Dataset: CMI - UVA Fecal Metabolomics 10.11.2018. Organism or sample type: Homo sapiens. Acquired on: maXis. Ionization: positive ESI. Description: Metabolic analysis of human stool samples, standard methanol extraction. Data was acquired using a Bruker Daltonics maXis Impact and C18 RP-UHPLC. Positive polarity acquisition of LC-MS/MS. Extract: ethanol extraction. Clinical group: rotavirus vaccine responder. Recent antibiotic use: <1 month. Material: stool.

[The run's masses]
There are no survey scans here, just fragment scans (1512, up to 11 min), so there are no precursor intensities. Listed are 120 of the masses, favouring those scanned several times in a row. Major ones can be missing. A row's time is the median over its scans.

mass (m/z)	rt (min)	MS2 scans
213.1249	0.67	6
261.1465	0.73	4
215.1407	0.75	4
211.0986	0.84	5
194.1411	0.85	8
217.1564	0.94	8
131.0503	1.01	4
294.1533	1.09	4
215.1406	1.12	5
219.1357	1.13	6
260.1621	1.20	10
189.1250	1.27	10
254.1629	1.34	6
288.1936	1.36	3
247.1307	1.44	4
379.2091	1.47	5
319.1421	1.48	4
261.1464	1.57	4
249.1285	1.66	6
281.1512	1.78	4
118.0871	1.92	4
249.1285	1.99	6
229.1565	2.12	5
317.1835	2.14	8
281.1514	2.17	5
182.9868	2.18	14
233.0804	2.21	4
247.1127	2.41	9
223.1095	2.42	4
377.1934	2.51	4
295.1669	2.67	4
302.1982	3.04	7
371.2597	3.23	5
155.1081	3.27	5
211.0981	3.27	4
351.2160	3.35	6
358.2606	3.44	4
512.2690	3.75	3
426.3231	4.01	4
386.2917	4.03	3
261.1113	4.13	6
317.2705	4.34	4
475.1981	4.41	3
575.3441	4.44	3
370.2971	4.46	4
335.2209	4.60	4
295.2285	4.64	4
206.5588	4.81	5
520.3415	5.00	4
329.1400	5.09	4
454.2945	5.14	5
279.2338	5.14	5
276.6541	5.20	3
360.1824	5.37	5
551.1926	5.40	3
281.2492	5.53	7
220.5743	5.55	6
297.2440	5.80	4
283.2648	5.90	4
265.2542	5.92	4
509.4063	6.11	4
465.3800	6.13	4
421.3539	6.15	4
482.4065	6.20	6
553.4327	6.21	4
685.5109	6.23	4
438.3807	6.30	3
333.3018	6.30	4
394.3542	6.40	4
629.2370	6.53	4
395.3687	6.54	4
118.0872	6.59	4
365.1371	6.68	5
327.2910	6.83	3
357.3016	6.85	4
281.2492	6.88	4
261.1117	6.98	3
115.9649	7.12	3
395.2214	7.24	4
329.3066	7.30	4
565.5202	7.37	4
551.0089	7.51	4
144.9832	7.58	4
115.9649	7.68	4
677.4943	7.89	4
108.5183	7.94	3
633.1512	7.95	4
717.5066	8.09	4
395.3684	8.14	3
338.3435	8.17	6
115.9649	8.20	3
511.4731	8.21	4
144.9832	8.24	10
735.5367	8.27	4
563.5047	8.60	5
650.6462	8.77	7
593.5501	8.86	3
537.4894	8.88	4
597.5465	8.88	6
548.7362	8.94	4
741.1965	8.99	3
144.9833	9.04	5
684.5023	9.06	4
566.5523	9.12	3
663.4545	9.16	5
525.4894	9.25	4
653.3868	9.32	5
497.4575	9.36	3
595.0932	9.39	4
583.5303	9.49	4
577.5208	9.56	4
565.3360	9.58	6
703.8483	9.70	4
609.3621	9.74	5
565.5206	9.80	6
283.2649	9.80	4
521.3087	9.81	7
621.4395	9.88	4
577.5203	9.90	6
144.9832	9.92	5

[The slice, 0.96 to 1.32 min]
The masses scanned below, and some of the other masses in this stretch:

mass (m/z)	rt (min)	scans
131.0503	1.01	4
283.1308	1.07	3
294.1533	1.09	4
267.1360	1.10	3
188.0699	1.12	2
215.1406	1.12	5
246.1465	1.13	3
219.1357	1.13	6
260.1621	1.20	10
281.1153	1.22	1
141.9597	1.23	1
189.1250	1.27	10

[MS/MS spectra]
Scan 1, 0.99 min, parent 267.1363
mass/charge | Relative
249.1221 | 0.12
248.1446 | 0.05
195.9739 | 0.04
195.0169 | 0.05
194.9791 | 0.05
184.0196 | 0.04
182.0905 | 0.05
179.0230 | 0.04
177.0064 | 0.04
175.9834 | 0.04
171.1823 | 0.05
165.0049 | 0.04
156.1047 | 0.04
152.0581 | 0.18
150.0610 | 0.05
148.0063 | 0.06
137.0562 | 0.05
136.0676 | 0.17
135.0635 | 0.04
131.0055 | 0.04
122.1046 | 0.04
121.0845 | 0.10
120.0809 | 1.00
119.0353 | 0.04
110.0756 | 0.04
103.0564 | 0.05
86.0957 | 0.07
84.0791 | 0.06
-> Ranked ion formulas (unconfirmed): C13H19N2O4+ 0.22.

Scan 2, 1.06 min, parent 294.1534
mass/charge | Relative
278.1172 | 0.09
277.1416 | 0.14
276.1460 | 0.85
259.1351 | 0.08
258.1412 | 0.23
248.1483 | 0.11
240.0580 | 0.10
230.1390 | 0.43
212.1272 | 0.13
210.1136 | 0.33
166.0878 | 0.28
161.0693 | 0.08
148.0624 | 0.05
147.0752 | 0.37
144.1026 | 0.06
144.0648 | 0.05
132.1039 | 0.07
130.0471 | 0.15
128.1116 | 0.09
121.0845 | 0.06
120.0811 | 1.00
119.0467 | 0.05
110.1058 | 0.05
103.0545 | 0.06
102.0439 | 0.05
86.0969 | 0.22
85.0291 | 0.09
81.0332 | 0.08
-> Precursor loses CH2O2 to 248.1483, CH2O2 + H2O to 230.1390. Low-mass fragments fit 132.1039 C6H14NO2+, 103.0545 C8H7+, 86.0969 C5H12N+, 85.0291 C4H5O2+. Often a marker: 86.0969 (leucine or isoleucine immonium); isomers are possible.

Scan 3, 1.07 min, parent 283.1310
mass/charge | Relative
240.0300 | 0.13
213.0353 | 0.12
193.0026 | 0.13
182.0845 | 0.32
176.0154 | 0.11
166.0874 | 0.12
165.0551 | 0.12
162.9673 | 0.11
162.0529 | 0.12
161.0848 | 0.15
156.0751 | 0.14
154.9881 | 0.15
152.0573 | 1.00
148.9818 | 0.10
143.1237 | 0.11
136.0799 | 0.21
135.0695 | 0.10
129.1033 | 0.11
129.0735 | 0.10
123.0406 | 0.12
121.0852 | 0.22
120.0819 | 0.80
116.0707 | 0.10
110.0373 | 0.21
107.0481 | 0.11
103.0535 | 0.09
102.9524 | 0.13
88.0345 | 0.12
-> Low-mass fragments fit 120.0819 C8H10N+, 116.0707 C5H10NO2+. Often a marker: 120.0819 (phenylalanine immonium); isomers are possible.

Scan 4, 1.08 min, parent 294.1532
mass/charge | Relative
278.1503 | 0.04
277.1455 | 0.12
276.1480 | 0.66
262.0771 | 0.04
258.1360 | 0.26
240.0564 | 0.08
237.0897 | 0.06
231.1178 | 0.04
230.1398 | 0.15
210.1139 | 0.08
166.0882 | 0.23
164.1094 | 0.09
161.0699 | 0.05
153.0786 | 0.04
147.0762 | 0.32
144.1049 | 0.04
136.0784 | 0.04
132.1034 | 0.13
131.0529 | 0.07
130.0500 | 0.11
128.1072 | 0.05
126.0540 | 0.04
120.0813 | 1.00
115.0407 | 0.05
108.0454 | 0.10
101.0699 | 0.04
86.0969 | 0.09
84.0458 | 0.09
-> Low-mass fragments fit 164.1094 C10H14NO+, 132.1034 C6H14NO2+, 120.0813 C8H10N+, 86.0969 C5H12N+, 84.0458 C4H6NO+. Often a marker: 120.0813 (phenylalanine immonium); isomers are possible.

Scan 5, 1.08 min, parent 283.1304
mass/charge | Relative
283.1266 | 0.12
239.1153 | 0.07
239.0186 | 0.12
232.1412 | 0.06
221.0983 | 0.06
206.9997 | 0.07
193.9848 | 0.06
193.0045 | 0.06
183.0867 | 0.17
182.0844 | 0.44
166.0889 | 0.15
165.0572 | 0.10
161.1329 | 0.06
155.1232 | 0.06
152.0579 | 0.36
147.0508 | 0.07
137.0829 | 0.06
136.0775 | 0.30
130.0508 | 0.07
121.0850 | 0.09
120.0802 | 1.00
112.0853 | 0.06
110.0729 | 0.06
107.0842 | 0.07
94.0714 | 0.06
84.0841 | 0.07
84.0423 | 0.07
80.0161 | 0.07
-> Low-mass fragments fit 136.0775 C8H10NO+, 130.0508 C5H8NO3+. Often a marker: 136.0775 (tyrosine immonium); isomers are possible.

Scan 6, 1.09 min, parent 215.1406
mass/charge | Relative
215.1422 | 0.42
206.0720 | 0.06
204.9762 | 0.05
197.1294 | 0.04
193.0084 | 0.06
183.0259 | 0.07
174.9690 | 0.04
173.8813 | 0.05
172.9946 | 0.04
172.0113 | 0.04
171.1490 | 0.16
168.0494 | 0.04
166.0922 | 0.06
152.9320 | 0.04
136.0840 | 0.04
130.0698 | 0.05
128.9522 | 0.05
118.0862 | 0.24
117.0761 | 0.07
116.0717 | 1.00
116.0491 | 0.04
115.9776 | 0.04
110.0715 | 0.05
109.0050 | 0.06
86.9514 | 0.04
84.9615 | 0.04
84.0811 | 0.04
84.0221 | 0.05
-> Ion formula probably C10H19N2O3+.
Peak formulas, by exact mass:
m/z 215.1422 C10H19N2O3+ precursor
m/z 197.1294 C10H17N2O2+ (loss of H2O)
m/z 118.0862 C5H12NO2+ (loss of C5H7NO)
m/z 116.0717 C5H10NO2+ (loss of C5H9NO)

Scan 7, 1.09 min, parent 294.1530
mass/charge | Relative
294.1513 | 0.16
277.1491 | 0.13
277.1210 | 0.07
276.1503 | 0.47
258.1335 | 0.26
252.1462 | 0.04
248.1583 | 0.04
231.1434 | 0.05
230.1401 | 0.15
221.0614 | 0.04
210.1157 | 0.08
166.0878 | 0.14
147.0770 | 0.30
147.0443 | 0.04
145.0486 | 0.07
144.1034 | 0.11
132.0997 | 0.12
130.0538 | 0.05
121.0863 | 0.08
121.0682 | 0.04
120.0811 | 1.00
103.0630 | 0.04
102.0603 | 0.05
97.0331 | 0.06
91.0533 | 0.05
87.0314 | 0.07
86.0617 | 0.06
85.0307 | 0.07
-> Precursor loses 2 H2O to 258.1335, C6H10O5 to 132.0997. Low-mass fragments fit 147.0770 C5H11N2O3+, 120.0811 C8H10N+, 86.0617 C4H8NO+. Often a marker: 120.0811 (phenylalanine immonium); isomers are possible.

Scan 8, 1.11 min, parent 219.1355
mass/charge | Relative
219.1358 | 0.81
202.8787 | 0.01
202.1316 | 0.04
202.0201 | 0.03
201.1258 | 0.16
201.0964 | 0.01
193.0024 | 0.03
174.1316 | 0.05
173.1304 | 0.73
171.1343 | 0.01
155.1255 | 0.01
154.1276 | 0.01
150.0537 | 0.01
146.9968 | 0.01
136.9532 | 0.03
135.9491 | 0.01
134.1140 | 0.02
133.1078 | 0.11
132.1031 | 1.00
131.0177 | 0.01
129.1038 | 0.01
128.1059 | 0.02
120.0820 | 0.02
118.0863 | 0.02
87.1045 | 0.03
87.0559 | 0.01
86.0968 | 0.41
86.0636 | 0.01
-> [M+H]+ of C9H18N2O4. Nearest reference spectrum Serylleucine, CC(C)CC(NC(=O)C(N)CO)C(=O)O; the fit is partial, so an isomer is as likely.
Peak formulas, by exact mass:
m/z 219.1358 C9H19N2O4+ precursor
m/z 201.1258 C9H17N2O3+ (loss of H2O)
m/z 173.1304 C8H17N2O2+ (loss of CH2O2)
m/z 132.1031 C6H14NO2+ (loss of C3H5NO2)
m/z 87.0559 C3H7N2O+ (loss of C6H12O3)
m/z 86.0968 C5H12N+ (loss of C4H7NO4)

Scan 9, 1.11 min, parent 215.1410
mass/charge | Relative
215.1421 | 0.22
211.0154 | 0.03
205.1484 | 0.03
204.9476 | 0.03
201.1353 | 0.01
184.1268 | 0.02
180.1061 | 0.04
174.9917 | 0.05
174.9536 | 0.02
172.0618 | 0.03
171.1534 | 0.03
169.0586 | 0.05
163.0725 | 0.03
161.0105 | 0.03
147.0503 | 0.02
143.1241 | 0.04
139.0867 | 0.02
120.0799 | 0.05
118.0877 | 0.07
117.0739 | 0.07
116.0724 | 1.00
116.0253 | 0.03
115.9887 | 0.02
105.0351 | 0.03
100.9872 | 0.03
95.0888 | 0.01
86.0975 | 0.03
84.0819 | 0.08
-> Likely formula C10H18N2O3 ([M+H]+, ion C10H19N2O3+). A better scan would help confirm this.
Peak formulas, by exact mass:
m/z 215.1421 C10H19N2O3+ precursor
m/z 118.0877 C5H12NO2+ (loss of C5H7NO)
m/z 116.0724 C5H10NO2+ (loss of C5H9NO)
m/z 84.0819 C5H10N+ (loss of C5H9NO3)

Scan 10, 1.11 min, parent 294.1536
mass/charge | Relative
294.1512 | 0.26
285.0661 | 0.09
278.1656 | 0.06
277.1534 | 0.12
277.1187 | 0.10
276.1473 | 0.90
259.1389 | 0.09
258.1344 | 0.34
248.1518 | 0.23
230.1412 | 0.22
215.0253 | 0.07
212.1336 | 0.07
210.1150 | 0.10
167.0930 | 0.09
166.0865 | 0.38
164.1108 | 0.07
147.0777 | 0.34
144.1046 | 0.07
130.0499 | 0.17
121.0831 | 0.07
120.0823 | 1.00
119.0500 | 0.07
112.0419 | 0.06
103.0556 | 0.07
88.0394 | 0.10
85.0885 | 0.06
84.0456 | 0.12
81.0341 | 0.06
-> Precursor loses 2 H2O to 258.1344. Low-mass fragments fit 120.0823 C8H10N+, 103.0556 C8H7+, 88.0394 C3H6NO2+, 84.0456 C4H6NO+. Often a marker: 120.0823 (phenylalanine immonium); isomers are possible.

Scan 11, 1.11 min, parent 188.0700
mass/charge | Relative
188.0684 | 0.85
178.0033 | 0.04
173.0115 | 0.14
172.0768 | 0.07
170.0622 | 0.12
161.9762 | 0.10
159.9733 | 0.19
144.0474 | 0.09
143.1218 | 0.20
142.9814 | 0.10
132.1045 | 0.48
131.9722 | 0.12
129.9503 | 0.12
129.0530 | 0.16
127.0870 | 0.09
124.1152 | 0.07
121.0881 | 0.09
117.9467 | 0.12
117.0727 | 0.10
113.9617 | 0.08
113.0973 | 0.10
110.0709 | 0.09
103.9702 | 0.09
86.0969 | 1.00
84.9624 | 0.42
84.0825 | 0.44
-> Ion formula probably C9H11NNaO2+. Another ion of the same compound would help confirm this. Some main peaks are unassigned, so the spectrum may be mixed.

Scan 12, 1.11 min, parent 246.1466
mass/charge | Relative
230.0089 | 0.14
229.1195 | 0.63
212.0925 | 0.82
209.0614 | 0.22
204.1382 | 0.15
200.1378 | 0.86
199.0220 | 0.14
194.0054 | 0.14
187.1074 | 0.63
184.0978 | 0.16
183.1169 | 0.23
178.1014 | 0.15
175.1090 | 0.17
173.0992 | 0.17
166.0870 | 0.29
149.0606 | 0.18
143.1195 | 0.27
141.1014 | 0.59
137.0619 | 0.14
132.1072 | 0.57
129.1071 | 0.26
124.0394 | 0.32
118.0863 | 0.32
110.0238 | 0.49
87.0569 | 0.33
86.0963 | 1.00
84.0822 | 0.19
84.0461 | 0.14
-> Likely formula C10H19N3O4 ([M+H]+, ion C10H20N3O4+).

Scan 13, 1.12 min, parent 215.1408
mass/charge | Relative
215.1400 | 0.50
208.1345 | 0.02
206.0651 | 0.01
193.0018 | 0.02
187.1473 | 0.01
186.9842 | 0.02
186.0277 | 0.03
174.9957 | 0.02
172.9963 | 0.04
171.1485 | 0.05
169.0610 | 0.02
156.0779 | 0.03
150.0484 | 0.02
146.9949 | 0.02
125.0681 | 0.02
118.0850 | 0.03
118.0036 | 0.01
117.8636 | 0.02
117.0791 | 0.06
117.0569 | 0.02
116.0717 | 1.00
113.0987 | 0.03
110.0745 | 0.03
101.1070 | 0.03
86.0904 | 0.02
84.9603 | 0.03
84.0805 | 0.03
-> Likely formula C10H18N2O3 ([M+H]+, ion C10H19N2O3+). A better scan would help confirm this.
Peak formulas, by exact mass:
m/z 215.1400 C10H19N2O3+ precursor
m/z 116.0717 C5H10NO2+ (loss of C5H9NO)

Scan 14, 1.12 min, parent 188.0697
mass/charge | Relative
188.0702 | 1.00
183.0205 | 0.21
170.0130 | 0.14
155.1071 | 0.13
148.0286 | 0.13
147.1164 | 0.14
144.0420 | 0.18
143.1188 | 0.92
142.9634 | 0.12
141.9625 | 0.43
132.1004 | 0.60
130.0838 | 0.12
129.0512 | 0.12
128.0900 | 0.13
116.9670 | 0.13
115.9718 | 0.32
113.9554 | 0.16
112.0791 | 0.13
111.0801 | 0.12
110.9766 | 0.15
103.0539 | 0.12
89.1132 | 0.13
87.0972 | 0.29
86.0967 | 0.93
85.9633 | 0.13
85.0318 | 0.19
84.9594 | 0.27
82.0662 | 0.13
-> Ion formula probably C9H11NNaO2+. Another ion of the same compound would help confirm this. Some main peaks are unassigned, so the spectrum may be mixed.

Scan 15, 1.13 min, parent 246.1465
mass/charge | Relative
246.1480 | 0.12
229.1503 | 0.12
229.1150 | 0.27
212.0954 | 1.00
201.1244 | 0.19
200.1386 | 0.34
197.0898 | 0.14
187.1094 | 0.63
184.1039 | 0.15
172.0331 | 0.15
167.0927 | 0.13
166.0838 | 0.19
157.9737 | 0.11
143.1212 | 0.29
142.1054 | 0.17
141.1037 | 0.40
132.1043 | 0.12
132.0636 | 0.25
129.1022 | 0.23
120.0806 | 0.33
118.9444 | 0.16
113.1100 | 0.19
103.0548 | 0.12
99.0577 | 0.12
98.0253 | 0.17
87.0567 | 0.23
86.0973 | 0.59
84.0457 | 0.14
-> Ion formula probably C10H20N3O4+.

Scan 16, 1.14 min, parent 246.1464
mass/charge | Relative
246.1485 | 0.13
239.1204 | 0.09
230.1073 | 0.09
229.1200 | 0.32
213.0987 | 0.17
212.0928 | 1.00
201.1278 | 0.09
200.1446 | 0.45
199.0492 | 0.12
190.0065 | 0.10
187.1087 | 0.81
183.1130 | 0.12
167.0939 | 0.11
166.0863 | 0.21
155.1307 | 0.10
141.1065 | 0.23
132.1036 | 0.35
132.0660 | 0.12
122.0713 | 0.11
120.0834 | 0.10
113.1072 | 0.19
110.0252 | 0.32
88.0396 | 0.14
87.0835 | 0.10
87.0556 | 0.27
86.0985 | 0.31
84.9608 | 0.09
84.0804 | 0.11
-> Likely formula C10H19N3O4 ([M+H]+, ion C10H20N3O4+). Likely class: Carboxylic acids and derivatives.
Peak formulas, by exact mass:
m/z 246.1485 C10H20N3O4+ precursor
m/z 229.1200 C10H17N2O4+ (loss of NH3)
m/z 187.1087 C8H15N2O3+ (loss of C2H5NO)
m/z 183.1130 C9H15N2O2+ (loss of CH5NO2)
m/z 132.1036 C6H14NO2+ (loss of C4H6N2O2)
m/z 132.0660 C5H10NO3+ (loss of C5H10N2O)
m/z 122.0713 C6H8N3+
m/z 113.1072 C6H13N2+ (loss of C4H7NO4)
m/z 110.0252 C5H4NO2+
m/z 88.0396 C3H6NO2+ (loss of C7H14N2O2)
m/z 87.0556 C3H7N2O+ (loss of C7H13NO3)
m/z 84.0804 C5H10N+ (loss of C5H10N2O4)
Chance of each structure for C10H19N3O4 [M+H]+:
Asn-Leu, CC(C)CC(NC(=O)C(N)CC(N)=O)C(=O)O: 0.33
Asparaginyl-Isoleucine, CCC(C)C(NC(=O)C(N)CC(N)=O)C(=O)O: 0.10
none of these: 0.57

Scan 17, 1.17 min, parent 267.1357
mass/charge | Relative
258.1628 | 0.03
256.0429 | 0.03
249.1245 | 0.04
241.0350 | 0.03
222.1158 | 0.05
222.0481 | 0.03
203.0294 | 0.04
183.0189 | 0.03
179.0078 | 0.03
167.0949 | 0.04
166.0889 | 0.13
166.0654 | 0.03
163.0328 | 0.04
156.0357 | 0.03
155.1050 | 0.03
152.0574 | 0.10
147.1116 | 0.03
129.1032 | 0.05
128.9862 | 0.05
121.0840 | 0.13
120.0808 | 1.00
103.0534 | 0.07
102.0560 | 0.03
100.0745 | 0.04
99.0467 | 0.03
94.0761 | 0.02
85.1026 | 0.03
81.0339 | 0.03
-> Ion formula probably C13H19N2O4+.
Peak formulas, by exact mass:
m/z 249.1245 C13H17N2O3+ (loss of H2O)
m/z 222.1158 C12H16NO3+ (loss of CH3NO)
m/z 129.1032 C6H13N2O+ (loss of C7H6O3)
m/z 120.0808 C8H10N+ (loss of C5H9NO4)

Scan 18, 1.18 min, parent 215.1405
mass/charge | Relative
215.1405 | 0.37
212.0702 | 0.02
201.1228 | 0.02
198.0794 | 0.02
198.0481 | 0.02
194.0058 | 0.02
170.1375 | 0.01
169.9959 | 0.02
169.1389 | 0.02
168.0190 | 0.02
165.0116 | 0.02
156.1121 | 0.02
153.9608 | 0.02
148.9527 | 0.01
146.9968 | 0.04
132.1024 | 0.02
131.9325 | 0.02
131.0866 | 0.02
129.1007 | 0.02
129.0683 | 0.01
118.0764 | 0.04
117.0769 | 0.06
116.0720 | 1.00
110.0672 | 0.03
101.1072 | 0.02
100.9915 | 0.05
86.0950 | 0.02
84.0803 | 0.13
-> Likely formula C10H18N2O3 ([M+H]+, ion C10H19N2O3+). A better scan would help confirm this.
Peak formulas, by exact mass:
m/z 215.1405 C10H19N2O3+ precursor
m/z 116.0720 C5H10NO2+ (loss of C5H9NO)
m/z 84.0803 C5H10N+ (loss of C5H9NO3)
Chance of each structure for C10H18N2O3 [M+H]+:
Valylproline, CC(C)C(N)C(=O)N1CCCC1C(=O)O: 0.11
none of these: 0.89

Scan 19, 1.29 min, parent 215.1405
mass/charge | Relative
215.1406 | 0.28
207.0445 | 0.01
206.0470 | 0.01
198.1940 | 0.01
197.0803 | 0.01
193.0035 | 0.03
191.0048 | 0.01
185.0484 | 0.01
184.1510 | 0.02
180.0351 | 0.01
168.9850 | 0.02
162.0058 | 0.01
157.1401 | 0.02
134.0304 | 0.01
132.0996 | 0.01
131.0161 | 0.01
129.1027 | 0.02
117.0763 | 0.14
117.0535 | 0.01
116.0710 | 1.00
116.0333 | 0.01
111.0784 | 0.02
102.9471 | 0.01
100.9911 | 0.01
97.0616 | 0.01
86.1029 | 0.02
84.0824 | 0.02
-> Likely formula C10H18N2O3 ([M+H]+, ion C10H19N2O3+).
Peak formulas, by exact mass:
m/z 215.1406 C10H19N2O3+ precursor
m/z 116.0710 C5H10NO2+ (loss of C5H9NO)
Chance of each structure for C10H18N2O3 [M+H]+:
Valylproline, CC(C)C(N)C(=O)N1CCCC1C(=O)O: 0.14
none of these: 0.86

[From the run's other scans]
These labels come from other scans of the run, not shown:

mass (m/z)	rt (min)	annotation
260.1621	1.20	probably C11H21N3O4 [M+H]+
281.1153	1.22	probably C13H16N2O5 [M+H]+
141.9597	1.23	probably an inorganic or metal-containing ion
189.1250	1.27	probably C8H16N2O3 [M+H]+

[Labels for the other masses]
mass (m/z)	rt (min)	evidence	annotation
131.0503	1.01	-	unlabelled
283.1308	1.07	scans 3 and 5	unlabelled
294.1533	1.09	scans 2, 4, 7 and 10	unlabelled
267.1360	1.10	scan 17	tentatively C13H19N2O4+
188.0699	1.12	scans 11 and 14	tentatively C9H11NNaO2+ (the spectrum may be mixed)
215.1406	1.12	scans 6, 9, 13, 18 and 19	probably C10H18N2O3 [M+H]+
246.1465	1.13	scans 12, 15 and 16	probably C10H19N3O4 [M+H]+
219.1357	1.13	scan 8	tentatively Serylleucine or an isomer, C9H18N2O4 [M+H]+